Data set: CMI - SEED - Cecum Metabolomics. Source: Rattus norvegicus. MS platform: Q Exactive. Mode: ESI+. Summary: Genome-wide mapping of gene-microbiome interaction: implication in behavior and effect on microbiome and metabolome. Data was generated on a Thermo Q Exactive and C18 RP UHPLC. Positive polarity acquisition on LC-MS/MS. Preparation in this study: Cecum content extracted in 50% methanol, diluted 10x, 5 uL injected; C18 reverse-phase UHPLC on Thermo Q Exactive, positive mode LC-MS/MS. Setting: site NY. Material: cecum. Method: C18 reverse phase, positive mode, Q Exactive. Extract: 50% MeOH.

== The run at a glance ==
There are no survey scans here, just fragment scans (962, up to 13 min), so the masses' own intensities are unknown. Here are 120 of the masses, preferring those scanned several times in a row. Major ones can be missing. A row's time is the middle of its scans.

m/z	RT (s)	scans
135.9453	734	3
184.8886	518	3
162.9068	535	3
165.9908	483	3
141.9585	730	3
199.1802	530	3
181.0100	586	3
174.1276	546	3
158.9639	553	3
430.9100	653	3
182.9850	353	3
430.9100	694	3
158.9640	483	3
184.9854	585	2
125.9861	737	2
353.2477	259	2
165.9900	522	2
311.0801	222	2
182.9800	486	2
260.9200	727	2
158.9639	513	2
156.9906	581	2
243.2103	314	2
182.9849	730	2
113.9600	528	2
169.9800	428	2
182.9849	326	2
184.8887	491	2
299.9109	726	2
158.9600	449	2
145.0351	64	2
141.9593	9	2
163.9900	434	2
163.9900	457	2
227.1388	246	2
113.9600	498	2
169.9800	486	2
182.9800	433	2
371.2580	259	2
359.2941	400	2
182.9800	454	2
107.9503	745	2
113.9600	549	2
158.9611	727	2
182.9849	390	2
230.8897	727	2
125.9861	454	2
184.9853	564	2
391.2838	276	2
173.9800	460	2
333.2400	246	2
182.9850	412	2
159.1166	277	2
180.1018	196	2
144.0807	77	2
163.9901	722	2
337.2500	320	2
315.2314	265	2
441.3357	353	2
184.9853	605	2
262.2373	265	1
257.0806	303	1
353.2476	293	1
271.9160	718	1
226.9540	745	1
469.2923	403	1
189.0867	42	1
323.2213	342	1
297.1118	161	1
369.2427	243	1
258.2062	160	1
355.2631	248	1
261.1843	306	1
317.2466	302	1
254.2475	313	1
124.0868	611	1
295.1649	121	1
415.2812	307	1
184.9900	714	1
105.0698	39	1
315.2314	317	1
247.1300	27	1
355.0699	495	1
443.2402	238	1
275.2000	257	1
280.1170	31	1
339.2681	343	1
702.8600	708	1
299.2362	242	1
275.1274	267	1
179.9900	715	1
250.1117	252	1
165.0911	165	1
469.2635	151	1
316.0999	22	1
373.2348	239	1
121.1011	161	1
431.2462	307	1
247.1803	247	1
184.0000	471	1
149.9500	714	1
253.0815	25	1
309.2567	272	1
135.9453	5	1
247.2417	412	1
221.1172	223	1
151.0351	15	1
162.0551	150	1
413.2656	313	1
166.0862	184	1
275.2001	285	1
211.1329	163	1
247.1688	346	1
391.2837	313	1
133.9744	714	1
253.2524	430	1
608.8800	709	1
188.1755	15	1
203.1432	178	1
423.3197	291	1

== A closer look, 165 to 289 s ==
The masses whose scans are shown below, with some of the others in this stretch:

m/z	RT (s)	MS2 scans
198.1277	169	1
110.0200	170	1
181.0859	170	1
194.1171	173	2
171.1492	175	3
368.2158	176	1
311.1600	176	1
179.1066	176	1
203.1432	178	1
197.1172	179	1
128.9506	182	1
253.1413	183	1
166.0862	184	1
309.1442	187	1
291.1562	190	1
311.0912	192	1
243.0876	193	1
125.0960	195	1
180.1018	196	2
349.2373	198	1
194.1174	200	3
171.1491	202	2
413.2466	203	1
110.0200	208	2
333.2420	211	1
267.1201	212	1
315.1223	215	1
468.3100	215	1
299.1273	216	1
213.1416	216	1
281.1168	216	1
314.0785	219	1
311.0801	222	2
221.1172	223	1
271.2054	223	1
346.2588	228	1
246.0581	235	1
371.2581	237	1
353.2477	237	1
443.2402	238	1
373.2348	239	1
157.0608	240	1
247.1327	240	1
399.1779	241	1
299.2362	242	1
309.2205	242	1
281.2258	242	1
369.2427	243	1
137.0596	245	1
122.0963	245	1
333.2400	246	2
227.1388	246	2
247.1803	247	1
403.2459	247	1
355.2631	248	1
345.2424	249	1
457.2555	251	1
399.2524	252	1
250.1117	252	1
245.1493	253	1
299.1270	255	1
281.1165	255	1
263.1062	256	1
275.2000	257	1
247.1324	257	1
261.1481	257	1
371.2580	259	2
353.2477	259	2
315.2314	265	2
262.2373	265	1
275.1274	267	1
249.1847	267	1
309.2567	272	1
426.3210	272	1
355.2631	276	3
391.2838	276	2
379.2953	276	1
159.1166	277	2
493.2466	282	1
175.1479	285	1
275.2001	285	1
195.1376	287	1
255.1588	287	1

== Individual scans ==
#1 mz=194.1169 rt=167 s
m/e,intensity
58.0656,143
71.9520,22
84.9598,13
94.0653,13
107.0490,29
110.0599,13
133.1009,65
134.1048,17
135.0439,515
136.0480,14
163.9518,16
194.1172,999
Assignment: [M]+ of C11H16NO2; best candidate, uncertain: (4-carboxyphenyl)methyl-trimethylazanium, C[N+](C)(C)Cc1ccc(C(=O)O)cc1. (p = 0.56).
Candidates for C11H16NO2 [M]+, with the chance of each:
  (4-carboxyphenyl)methyl-trimethylazanium, C[N+](C)(C)Cc1ccc(C(=O)O)cc1, p=0.56
  (3-carboxyphenyl)methyl-trimethylazanium, C[N+](C)(C)Cc1cccc(C(=O)O)c1, p=0.06
  other, p=0.38
Assigned peaks:
  m/z 58.0656 C3H8N+
  m/z 107.0490 C7H7O+ (loss of C4H9NO)
  m/z 133.1009 C10H13+ (loss of CH3NO2)
  m/z 135.0439 C8H7O2+ (loss of C3H9N)
  m/z 194.1172 C11H16NO2+ precursor

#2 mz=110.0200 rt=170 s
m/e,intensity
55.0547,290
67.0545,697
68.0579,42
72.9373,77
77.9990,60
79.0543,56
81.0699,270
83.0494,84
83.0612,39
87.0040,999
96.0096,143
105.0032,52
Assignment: Reads as inorganic or metal-containing ion. A better scan would help confirm this. (p = 0.90)

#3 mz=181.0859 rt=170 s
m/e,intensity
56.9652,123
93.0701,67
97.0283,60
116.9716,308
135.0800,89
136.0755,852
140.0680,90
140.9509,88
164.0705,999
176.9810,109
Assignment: Tentative composition C10H13O3+. A better scan would help confirm this. Much of the strong signal is not assigned to this ion.

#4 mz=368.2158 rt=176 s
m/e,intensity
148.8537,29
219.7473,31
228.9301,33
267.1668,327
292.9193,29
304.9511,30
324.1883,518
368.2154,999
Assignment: Tentative composition C16H31N3NaO5+. (p = 0.56).
Assigned peaks:
  m/z 267.1668 C12H24N2NaO3+
  m/z 324.1883 C14H27N3NaO4+ (loss of C2H4O)
  m/z 368.2154 C16H31N3NaO5+ precursor

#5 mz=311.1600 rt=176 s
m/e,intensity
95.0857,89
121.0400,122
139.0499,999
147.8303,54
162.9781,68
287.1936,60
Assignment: Tentative formulas, best first: C15H23N2O5+, score 0.64. The first would be C15H22N2O5 as [M+H]+. Under C15H23N2O5+: assigned product ions: 139.0499 C6H7N2O2+, 121.0400 C6H5N2O+, 95.0857 C7H11+. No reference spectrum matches.

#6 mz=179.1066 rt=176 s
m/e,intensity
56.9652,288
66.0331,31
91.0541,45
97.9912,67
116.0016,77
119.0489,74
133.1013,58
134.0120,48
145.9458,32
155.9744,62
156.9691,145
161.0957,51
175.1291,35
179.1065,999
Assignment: The ion is C11H15O2+. A better scan would help confirm this.

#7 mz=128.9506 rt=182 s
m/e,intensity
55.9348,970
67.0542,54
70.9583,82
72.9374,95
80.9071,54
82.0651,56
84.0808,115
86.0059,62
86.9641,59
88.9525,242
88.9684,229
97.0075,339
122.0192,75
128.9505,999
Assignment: Reads as inorganic or metal-containing ion. (p = 0.80)

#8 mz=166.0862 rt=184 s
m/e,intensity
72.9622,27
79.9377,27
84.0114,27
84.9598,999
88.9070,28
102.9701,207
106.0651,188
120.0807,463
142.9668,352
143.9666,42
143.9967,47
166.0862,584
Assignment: The ion is C9H12NO2+. Much of the strong signal is not assigned to this ion.

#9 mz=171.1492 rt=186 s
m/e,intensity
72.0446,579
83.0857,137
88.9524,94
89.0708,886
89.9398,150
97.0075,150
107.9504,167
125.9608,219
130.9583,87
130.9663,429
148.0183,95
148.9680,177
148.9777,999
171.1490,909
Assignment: Tentative composition C9H19N2O+.

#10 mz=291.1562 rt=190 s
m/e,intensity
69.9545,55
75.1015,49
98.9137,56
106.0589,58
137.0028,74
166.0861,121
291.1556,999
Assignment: Tentative composition C15H24NaO4+. A better scan would help confirm this.

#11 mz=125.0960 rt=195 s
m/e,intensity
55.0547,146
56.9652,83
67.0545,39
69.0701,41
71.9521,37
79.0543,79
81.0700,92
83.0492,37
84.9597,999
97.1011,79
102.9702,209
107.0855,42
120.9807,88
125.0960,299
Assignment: C8H13O+; most likely C8H12O as [M+H]+. No structure assigned. Much of the strong signal is not assigned to this ion.

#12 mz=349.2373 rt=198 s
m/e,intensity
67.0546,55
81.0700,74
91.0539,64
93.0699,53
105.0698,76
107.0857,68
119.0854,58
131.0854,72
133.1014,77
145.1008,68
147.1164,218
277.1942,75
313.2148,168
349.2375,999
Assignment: [M+H]+ of C21H32O4; best candidate, uncertain: Alfadolone, CC12CC(=O)C3C(CCC4CC(O)CCC43C)C1CCC2C(=O)CO. (p = 0.63). Class: Steroids and steroid derivatives.
Candidates for C21H32O4 [M+H]+, with the chance of each:
  Alfadolone, CC12CC(=O)C3C(CCC4CC(O)CCC43C)C1CCC2C(=O)CO, p=0.63
  CC(=O)C1(O)CCC2C3CCC4CC(O)CCC4(C)C3C(=O)CC21C, p=0.05
  CC12CCC(O)CC1CCC1C2CCC2(C)C1CC1OC12C(=O)CO, p=0.04
  other, p=0.28
Assigned peaks:
  m/z 67.0546 C5H7+
  m/z 81.0700 C6H9+
  m/z 91.0539 C7H7+
  m/z 93.0699 C7H9+
  m/z 105.0698 C8H9+
  m/z 107.0857 C8H11+
  m/z 119.0854 C9H11+
  m/z 131.0854 C10H11+
  m/z 133.1014 C10H13+
  m/z 145.1008 C11H13+
  m/z 147.1164 C11H15+
  m/z 277.1942 C21H25+
  m/z 349.2375 C21H33O4+ precursor

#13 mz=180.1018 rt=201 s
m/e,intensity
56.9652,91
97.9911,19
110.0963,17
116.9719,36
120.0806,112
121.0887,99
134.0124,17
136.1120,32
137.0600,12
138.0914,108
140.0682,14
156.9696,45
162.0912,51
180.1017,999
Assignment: The ion is C10H14NO2+. (p = 0.99).
Assigned peaks:
  m/z 110.0963 C7H12N+ (loss of C3H2O2)
  m/z 120.0806 C8H10N+ (loss of C2H4O2)
  m/z 121.0887 C8H11N+•
  m/z 136.1120 C9H14N+ (loss of CO2)
  m/z 137.0600 C8H9O2+ (loss of C2H5N)
  m/z 138.0914 C8H12NO+ (loss of C2H2O)
  m/z 162.0912 C10H12NO+ (loss of H2O)
  m/z 180.1017 C10H14NO2+ precursor

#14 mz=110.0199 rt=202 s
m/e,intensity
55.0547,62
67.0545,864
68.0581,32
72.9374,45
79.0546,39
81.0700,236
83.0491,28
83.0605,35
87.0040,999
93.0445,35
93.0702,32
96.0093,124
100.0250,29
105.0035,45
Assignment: Reads as inorganic or metal-containing ion. A better scan would help confirm this. (p = 0.90)

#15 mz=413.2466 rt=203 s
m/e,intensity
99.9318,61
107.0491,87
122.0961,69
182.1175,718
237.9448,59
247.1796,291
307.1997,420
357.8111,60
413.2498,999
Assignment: Fragments with one fitting formula: 122.0961 C8H12N+, 107.0491 C7H7O+. No confident formula. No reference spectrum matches.

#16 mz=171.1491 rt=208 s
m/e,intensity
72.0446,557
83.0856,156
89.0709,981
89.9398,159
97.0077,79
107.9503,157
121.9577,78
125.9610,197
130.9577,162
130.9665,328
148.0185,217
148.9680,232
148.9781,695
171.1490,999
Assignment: [M+H]+ of C9H18N2O; best candidate, uncertain: 3-Cyclohexyl-1,1-dimethylurea, CN(C)C(=O)NC1CCCCC1.

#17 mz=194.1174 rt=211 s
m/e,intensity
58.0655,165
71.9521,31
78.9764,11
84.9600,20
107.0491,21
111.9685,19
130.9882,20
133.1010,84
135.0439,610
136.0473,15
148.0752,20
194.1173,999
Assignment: [M]+ of C11H16NO2; best candidate, uncertain: (4-carboxyphenyl)methyl-trimethylazanium, C[N+](C)(C)Cc1ccc(C(=O)O)cc1. (p = 0.57).
Candidates for C11H16NO2 [M]+, with the chance of each:
  (4-carboxyphenyl)methyl-trimethylazanium, C[N+](C)(C)Cc1ccc(C(=O)O)cc1, p=0.57
  (3-carboxyphenyl)methyl-trimethylazanium, C[N+](C)(C)Cc1cccc(C(=O)O)c1, p=0.06
  other, p=0.37
Assigned peaks:
  m/z 58.0655 C3H8N+
  m/z 133.1010 C10H13+ (loss of CH3NO2)
  m/z 135.0439 C8H7O2+ (loss of C3H9N)
  m/z 194.1173 C11H16NO2+ precursor

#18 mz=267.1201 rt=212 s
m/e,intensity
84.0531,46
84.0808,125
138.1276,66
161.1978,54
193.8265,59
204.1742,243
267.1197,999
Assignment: Fragments with one fitting formula: 84.0808 C5H10N+. No confident formula. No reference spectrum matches.

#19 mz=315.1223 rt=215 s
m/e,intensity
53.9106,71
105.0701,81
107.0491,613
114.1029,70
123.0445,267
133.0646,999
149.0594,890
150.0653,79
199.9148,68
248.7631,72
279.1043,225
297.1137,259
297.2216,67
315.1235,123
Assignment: C18H19O5+; most likely C18H18O5 as [M+H]+. No structure assigned. (p = 0.95). Class: Furanoid lignans.
Candidates for C18H18O5 [M+H]+, with the chance of each:
  5-Hydroxyenterolactone, O=C1OCC(Cc2cccc(O)c2)C1Cc1cc(O)cc(O)c1, p=0.26
  4'-Hydroxyenterolactone, O=C1OCC(Cc2ccc(O)c(O)c2)C1Cc1cccc(O)c1, p=0.10
  4-Hydroxyenterolactone, O=C1OCC(Cc2cccc(O)c2)C1Cc1ccc(O)c(O)c1, p=0.08
  6'-Hydroxyenterolactone, O=C1OCC(Cc2cc(O)ccc2O)C1Cc1cccc(O)c1, p=0.04
  6-Hydroxyenterolactone, O=C1OCC(Cc2cccc(O)c2)C1Cc1cc(O)ccc1O, p=0.04
  other, p=0.48
Assigned peaks:
  m/z 105.0701 C8H9+
  m/z 107.0491 C7H7O+
  m/z 123.0445 C7H7O2+
  m/z 133.0646 C9H9O+
  m/z 149.0594 C9H9O2+
  m/z 315.1235 C18H19O5+ precursor

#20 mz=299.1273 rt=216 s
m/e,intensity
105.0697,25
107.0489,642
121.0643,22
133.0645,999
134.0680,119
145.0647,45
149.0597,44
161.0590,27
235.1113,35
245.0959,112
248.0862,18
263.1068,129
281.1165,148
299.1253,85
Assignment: Enterolactone, C18H18O4, [M+H]+, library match (level 2). SMILES O=C1OCC(Cc2cccc(O)c2)C1Cc1cccc(O)c1. Belongs to Lignans, neolignans and related compounds / Furanoid lignans.
Assigned peaks:
  m/z 105.0697 C8H9+
  m/z 107.0489 C7H7O+ (*Cc1cccc(O)c1)
  m/z 121.0643 C8H9O+
  m/z 133.0645 C9H9O+
  m/z 145.0647 C10H9O+
  m/z 149.0597 C9H9O2+
  m/z 161.0590 C10H9O2+
  m/z 235.1113 C17H15O+ (loss of CH2O2 + H2O)
  m/z 245.0959 C18H13O+ (loss of 3 H2O)
  m/z 263.1068 C18H15O2+ (loss of 2 H2O)
  m/z 281.1165 C18H17O3+ (loss of H2O)
  m/z 299.1253 C18H19O4+ precursor

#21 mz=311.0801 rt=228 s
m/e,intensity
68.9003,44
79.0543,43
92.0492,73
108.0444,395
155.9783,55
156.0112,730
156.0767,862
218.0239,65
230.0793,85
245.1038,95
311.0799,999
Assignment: Level 2: Sulfadimethoxine | C12H14N4O4S | [M+H]+ | O(C)c1nc(NS(=O)(=O)c2ccc(N)cc2)cc(OC)n1 Ambiguous: Sulfadoxine (COc1ncnc(NS(=O)(=O)c2ccc(N)cc2)c1OC) fits too. (Benzenoids / Benzene and substituted derivatives).
Assigned peaks:
  m/z 92.0492 C6H6N+
  m/z 108.0444 C6H6NO+
  m/z 156.0112 C6H6NO2S+
  m/z 156.0767 C6H10N3O2+
  m/z 245.1038 C12H13N4O2+ (loss of H2O2S)
  m/z 311.0799 C12H15N4O4S+ precursor

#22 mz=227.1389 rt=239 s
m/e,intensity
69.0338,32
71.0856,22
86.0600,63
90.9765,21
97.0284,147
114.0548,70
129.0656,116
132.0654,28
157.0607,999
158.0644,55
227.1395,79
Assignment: C11H19N2O3+; most likely C11H18N2O3 as [M+H]+. No structure assigned. (p = 0.99). Class: Azolidines.
Assigned peaks:
  m/z 86.0600 C4H8NO+
  m/z 97.0284 C5H5O2+
  m/z 114.0548 C5H8NO2+
  m/z 129.0656 C5H9N2O2+ (loss of C6H10O)
  m/z 157.0607 C6H9N2O3+ (loss of C5H10)
  m/z 227.1395 C11H19N2O3+ precursor

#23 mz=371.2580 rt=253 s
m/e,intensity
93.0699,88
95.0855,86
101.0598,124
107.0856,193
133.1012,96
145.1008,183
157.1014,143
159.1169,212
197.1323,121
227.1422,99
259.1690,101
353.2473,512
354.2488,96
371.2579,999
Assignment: The ion is C24H35O3+. (p = 1.00). Class: Steroids and steroid derivatives.
Assigned peaks:
  m/z 93.0699 C7H9+
  m/z 95.0855 C7H11+
  m/z 101.0598 C5H9O2+
  m/z 107.0856 C8H11+
  m/z 133.1012 C10H13+
  m/z 145.1008 C11H13+
  m/z 157.1014 C12H13+
  m/z 159.1169 C12H15+
  m/z 197.1323 C15H17+
  m/z 227.1422 C16H19O+
  m/z 259.1690 C17H23O2+
  m/z 353.2473 C24H33O2+ (loss of H2O)
  m/z 371.2579 C24H35O3+ precursor

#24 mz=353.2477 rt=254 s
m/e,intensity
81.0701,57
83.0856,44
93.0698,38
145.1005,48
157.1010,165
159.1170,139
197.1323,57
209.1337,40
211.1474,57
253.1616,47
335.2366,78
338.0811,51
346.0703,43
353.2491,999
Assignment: The ion is C24H33O2+. (p = 0.96). Class: Steroids and steroid derivatives. May be an in-source fragment.
Assigned peaks:
  m/z 81.0701 C6H9+
  m/z 83.0856 C6H11+
  m/z 93.0698 C7H9+
  m/z 145.1005 C11H13+
  m/z 157.1010 C12H13+
  m/z 159.1170 C12H15+
  m/z 197.1323 C15H17+
  m/z 211.1474 C16H19+
  m/z 335.2366 C24H31O+ (loss of H2O)
  m/z 353.2491 C24H33O2+ precursor

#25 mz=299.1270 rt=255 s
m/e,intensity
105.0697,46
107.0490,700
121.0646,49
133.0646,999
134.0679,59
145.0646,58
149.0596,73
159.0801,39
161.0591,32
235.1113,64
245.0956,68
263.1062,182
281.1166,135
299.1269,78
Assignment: [M+H]+, C18H18O4, O=C1OCC(Cc2cccc(O)c2)C1Cc1cccc(O)c1, Enterolactone [level 2]. (Furanoid lignans).
Assigned peaks:
  m/z 105.0697 C8H9+
  m/z 107.0490 C7H7O+ (*Cc1cccc(O)c1)
  m/z 121.0646 C8H9O+
  m/z 133.0646 C9H9O+
  m/z 145.0646 C10H9O+
  m/z 149.0596 C9H9O2+
  m/z 159.0801 C11H11O+
  m/z 161.0591 C10H9O2+
  m/z 235.1113 C17H15O+ (loss of CH2O2 + H2O)
  m/z 245.0956 C18H13O+ (loss of 3 H2O)
  m/z 263.1062 C18H15O2+ (loss of 2 H2O)
  m/z 281.1166 C18H17O3+ (loss of H2O)
  m/z 299.1269 C18H19O4+ precursor

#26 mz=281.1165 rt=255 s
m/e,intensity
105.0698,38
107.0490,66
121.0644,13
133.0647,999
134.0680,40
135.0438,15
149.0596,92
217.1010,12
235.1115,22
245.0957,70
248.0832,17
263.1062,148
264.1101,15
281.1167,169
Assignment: Elutes with scan 25, and the two masses fit one molecule, C18H18O4, as [M+H]+ there and [M+H-H2O]+ here. That would make the ion C18H17O3+.
Assigned peaks:
  m/z 107.0490 C7H7O+
  m/z 133.0647 C9H9O+
  m/z 149.0596 C9H9O2+
  m/z 245.0957 C18H13O+ (loss of 2 H2O)
  m/z 263.1062 C18H15O2+ (loss of H2O)
  m/z 281.1167 C18H17O3+ precursor

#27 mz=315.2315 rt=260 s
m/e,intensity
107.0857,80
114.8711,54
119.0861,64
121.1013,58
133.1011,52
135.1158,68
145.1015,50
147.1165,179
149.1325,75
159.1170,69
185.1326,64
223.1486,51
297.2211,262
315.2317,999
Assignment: The ion is C21H31O2+. (p = 1.00). Class: Steroids and steroid derivatives.
Candidates, with the chance of each:
  Alfaxalone, CC(=O)C1CCC2C3CCC4CC(O)CCC4(C)C3C(=O)CC12C as [M+H-H2O]+, p=0.44
  5beta-dihydrodeoxycorticosterone, CC12CCC(=O)CC1CCC1C2CCC2(C)C(C(=O)CO)CCC12 as [M+H-H2O]+, p=0.16
  3alpha-Hydroxytibolone, C#CC1(O)CCC2C3C(C)CC4=C(CCC(O)C4)C3CCC21C as [M+H]+, p=0.14
  C#CC1CC2C3CCC4CC(O)CCC4(C)C3CCC2(C)C1=O as [M+H]+, p=0.06
  CC(=O)C1=CCC2C3CCC4CC5OC5CC4(C)C3CCC12C as [M+H]+, p=0.04
  other, p=0.16
Assigned peaks:
  m/z 107.0857 C8H11+
  m/z 119.0861 C9H11+
  m/z 121.1013 C9H13+
  m/z 133.1011 C10H13+
  m/z 135.1158 C10H15+
  m/z 145.1015 C11H13+
  m/z 147.1165 C11H15+
  m/z 149.1325 C11H17+
  m/z 159.1170 C12H15+
  m/z 185.1326 C14H17+
  m/z 297.2211 C21H29O+ (loss of H2O)
  m/z 315.2317 C21H31O2+ precursor

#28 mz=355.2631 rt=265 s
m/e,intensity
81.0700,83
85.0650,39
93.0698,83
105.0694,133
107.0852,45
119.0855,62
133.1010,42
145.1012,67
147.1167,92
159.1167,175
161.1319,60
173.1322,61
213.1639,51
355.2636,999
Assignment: The ion is C24H35O2+. (p = 1.00). Class: Steroids and steroid derivatives.
Assigned peaks:
  m/z 81.0700 C6H9+
  m/z 85.0650 C5H9O+
  m/z 93.0698 C7H9+
  m/z 105.0694 C8H9+
  m/z 107.0852 C8H11+
  m/z 119.0855 C9H11+
  m/z 133.1010 C10H13+
  m/z 145.1012 C11H13+
  m/z 147.1167 C11H15+
  m/z 159.1167 C12H15+
  m/z 161.1319 C12H17+
  m/z 173.1322 C13H17+
  m/z 213.1639 C16H21+
  m/z 355.2636 C24H35O2+ precursor

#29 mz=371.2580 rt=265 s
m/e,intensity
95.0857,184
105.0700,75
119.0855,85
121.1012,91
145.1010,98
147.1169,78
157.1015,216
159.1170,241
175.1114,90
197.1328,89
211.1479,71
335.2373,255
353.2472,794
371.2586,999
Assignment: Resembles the [M+H-2H2O]+ spectrum of Muricholic acid (CC(CCC(=O)O)C1CCC2C3C(O)C(O)C4CC(O)CCC4(C)C3CCC12C, m/z 373.2737); the precursor differs by -H2. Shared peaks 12, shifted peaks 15. Ion formula C24H35O3+. Treat the relationship as a lead only.
Assigned peaks:
  m/z 95.0857 C7H11+
  m/z 105.0700 C8H9+
  m/z 119.0855 C9H11+
  m/z 121.1012 C9H13+
  m/z 145.1010 C11H13+
  m/z 147.1169 C11H15+
  m/z 157.1015 C12H13+
  m/z 159.1170 C12H15+
  m/z 175.1114 C12H15O+
  m/z 197.1328 C15H17+
  m/z 211.1479 C16H19+
  m/z 335.2373 C24H31O+ (loss of 2 H2O)
  m/z 353.2472 C24H33O2+ (loss of H2O)
  m/z 371.2586 C24H35O3+ precursor

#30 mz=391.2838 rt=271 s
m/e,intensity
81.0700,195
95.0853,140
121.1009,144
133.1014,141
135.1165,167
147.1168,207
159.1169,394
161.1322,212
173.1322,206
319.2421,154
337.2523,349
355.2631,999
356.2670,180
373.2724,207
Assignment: C24H39O4+; most likely C24H38O4 as [M+H]+. No structure assigned. (p = 0.81). Class: Steroids and steroid derivatives.
Candidates for C24H38O4 [M+H]+, with the chance of each:
  CC(CCC(=O)O)C1CCC2C3CC(=O)C4CC(O)CCC4(C)C3CCC12C, p=0.09
  3beta,7beta-Dihydroxychol-5-en-24-oic Acid, CC(CCC(=O)O)C1CCC2C3C(O)C=C4CC(O)CCC4(C)C3CCC12C, p=0.05
  other, p=0.86
Assigned peaks:
  m/z 81.0700 C6H9+
  m/z 95.0853 C7H11+
  m/z 121.1009 C9H13+
  m/z 133.1014 C10H13+
  m/z 135.1165 C10H15+
  m/z 147.1168 C11H15+
  m/z 159.1169 C12H15+
  m/z 161.1322 C12H17+
  m/z 173.1322 C13H17+
  m/z 319.2421 C24H31+
  m/z 337.2523 C24H33O+ (loss of 3 H2O)
  m/z 355.2631 C24H35O2+ (loss of 2 H2O)
  m/z 373.2724 C24H37O3+ (loss of H2O)

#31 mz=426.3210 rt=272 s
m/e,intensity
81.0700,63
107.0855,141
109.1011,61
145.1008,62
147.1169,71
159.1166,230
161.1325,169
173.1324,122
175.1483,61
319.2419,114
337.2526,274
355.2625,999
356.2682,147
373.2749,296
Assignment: [M+NH4]+ of C24H40O5. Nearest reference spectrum cholic acid, CC(CCC(=O)O)C1CCC2C3C(O)CC4CC(O)CCC4(C)C3CC(O)C12C; the fit is partial, so an isomer is as likely. Compound class: Lipids and lipid-like molecules > Steroids and steroid derivatives.
Assigned peaks:
  m/z 81.0700 C6H9+
  m/z 107.0855 C8H11+
  m/z 109.1011 C8H13+
  m/z 145.1008 C11H13+
  m/z 147.1169 C11H15+
  m/z 159.1166 C12H15+
  m/z 161.1325 C12H17+
  m/z 173.1324 C13H17+
  m/z 175.1483 C13H19+
  m/z 337.2526 C24H33O+
  m/z 355.2625 C24H35O2+

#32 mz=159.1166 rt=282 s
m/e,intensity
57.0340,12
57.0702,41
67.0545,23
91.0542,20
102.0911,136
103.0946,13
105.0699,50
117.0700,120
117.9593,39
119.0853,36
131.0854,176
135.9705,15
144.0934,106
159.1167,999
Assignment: The ion is C12H15+. May be an in-source fragment. (p = 1.00).
Assigned peaks:
  m/z 57.0702 C4H9+
  m/z 67.0545 C5H7+ (loss of C7H8)
  m/z 91.0542 C7H7+ (loss of C5H8)
  m/z 105.0699 C8H9+ (loss of C4H6)
  m/z 117.0700 C9H9+ (loss of C3H6)
  m/z 119.0853 C9H11+ (loss of C3H4)
  m/z 131.0854 C10H11+ (loss of C2H4)
  m/z 144.0934 C11H12+•
  m/z 159.1167 C12H15+ precursor

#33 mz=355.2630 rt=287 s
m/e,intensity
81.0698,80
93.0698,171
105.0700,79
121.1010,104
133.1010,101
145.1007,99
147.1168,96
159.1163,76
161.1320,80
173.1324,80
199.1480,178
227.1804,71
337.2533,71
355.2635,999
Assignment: This mass peaks at the same time as that of scan 30, and the two masses fit one molecule, C24H38O4, as [M+H]+ there and [M+H-2H2O]+ here. The ion is then C24H35O2+.
Candidates for C24H38O4 [M+H-2H2O]+, with the chance of each:
  Apocholic acid, CC(CCC(=O)O)C1CCC2=C3CCC4CC(O)CCC4(C)C3CC(O)C21C, p=0.07
  3a,7k-chenodeoxy-cholic-acid, CC(CCC(=O)O)C1CCC2C3C(=O)CC4CC(O)CCC4(C)C3CCC12C, p=0.04
  other, p=0.89
Assigned peaks:
  m/z 81.0698 C6H9+
  m/z 93.0698 C7H9+
  m/z 105.0700 C8H9+
  m/z 121.1010 C9H13+
  m/z 133.1010 C10H13+
  m/z 145.1007 C11H13+
  m/z 147.1168 C11H15+
  m/z 159.1163 C12H15+
  m/z 161.1320 C12H17+
  m/z 173.1324 C13H17+
  m/z 199.1480 C15H19+
  m/z 337.2533 C24H33O+ (loss of H2O)
  m/z 355.2635 C24H35O2+ precursor

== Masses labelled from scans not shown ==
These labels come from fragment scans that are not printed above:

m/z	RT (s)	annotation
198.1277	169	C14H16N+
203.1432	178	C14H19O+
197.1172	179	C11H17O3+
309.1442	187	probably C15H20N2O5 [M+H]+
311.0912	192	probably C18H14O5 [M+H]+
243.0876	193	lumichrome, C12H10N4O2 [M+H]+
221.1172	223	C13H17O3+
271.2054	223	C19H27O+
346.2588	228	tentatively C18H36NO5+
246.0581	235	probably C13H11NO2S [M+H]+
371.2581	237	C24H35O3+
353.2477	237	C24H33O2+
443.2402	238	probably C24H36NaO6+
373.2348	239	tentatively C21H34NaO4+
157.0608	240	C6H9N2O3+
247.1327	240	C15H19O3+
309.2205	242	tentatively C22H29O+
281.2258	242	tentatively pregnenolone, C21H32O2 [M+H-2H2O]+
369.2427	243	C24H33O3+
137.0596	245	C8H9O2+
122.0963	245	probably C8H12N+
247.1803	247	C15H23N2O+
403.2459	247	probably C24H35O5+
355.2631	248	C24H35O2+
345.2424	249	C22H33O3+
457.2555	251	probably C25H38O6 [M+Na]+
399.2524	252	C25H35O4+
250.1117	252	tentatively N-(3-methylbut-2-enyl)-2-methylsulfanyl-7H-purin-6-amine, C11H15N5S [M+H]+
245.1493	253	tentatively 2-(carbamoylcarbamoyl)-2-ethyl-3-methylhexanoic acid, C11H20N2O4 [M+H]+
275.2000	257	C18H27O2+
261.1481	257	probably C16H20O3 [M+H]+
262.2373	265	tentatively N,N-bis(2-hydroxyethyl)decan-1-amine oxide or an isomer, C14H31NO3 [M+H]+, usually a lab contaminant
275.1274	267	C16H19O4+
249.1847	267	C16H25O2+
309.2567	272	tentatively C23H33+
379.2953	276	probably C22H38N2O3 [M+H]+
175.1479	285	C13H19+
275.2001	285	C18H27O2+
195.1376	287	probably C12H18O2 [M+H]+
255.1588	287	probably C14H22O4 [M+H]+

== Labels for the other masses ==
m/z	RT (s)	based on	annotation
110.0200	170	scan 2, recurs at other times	probably an inorganic or metal-containing ion (perhaps background, or a peak's tail)
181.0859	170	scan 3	tentatively C10H13O3+ (the spectrum may be mixed)
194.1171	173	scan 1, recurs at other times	tentatively (4-carboxyphenyl)methyl-trimethylazanium, C11H16NO2 [M]+, usually a lab contaminant (perhaps background, or a peak's tail)
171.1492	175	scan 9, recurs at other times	tentatively C9H19N2O+ (perhaps background, or a peak's tail)
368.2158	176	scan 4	tentatively C16H31N3NaO5+
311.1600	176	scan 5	no label
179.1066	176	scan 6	probably C11H15O2+
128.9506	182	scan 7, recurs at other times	probably an inorganic or metal-containing ion (perhaps background, or a peak's tail)
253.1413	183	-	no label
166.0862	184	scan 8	probably C9H12NO2+ (the spectrum may be mixed)
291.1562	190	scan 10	tentatively C15H24NaO4+
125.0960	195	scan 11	probably C8H12O [M+H]+ (the spectrum may be mixed)
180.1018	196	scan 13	C10H14NO2+
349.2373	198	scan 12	tentatively Alfadolone, C21H32O4 [M+H]+
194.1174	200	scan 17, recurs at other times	tentatively (4-carboxyphenyl)methyl-trimethylazanium, C11H16NO2 [M]+, usually a lab contaminant (perhaps background, or a peak's tail)
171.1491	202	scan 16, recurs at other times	tentatively 3-Cyclohexyl-1,1-dimethylurea, C9H18N2O [M+H]+ (perhaps background, or a peak's tail)
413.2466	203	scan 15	no label
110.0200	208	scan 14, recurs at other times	probably an inorganic or metal-containing ion (perhaps background, or a peak's tail)
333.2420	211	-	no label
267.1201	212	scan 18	no label
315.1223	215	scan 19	probably C18H18O5 [M+H]+
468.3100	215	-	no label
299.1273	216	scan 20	putatively Enterolactone, C18H18O4 [M+H]+
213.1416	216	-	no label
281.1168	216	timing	probably [M+H-H2O]+ of the molecule that gives 299.1273 (putatively Enterolactone)
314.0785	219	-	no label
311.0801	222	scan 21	putatively Sulfadimethoxine or an isomer, C12H14N4O4S [M+H]+, often an added standard
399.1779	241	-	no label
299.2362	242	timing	probably [M+H-H2O]+ of the molecule that gives 281.2258 (tentatively pregnenolone)
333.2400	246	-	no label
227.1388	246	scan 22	probably C11H18N2O3 [M+H]+
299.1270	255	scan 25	putatively Enterolactone, C18H18O4 [M+H]+
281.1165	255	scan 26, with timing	probably [M+H-H2O]+ of the molecule that gives 299.1270 (putatively Enterolactone)
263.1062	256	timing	probably [M+H-2H2O]+ of the molecule that gives 299.1270 (putatively Enterolactone)
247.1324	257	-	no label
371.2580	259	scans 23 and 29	C24H35O3+
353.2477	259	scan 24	C24H33O2+
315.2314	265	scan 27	C21H31O2+
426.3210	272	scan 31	tentatively cholic acid or an isomer, C24H40O5 [M+NH4]+
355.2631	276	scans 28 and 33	C24H35O2+
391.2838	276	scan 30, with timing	probably [M+H-H2O]+ of the molecule that gives 426.3210 (tentatively cholic acid or an isomer)
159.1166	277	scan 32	C12H15+
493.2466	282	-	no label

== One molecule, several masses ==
- At 216 s, 2 masses probably come from one molecule, putatively Enterolactone (C18H18O4): 299.1273 [M+H]+ and 281.1168 [M+H-H2O]+.
- At 242 s, 2 masses probably come from one molecule, tentatively pregnenolone (C21H32O2): 281.2258 [M+H-2H2O]+ and 299.2362 [M+H-H2O]+.
- At 255 s, 3 masses probably come from one molecule, putatively Enterolactone (C18H18O4): 299.1270 [M+H]+, 281.1165 [M+H-H2O]+ and 263.1062 [M+H-2H2O]+.
- At 272 s, 2 masses probably come from one molecule, tentatively cholic acid or an isomer (C24H40O5): 426.3210 [M+NH4]+ and 391.2838 [M+H-H2O]+.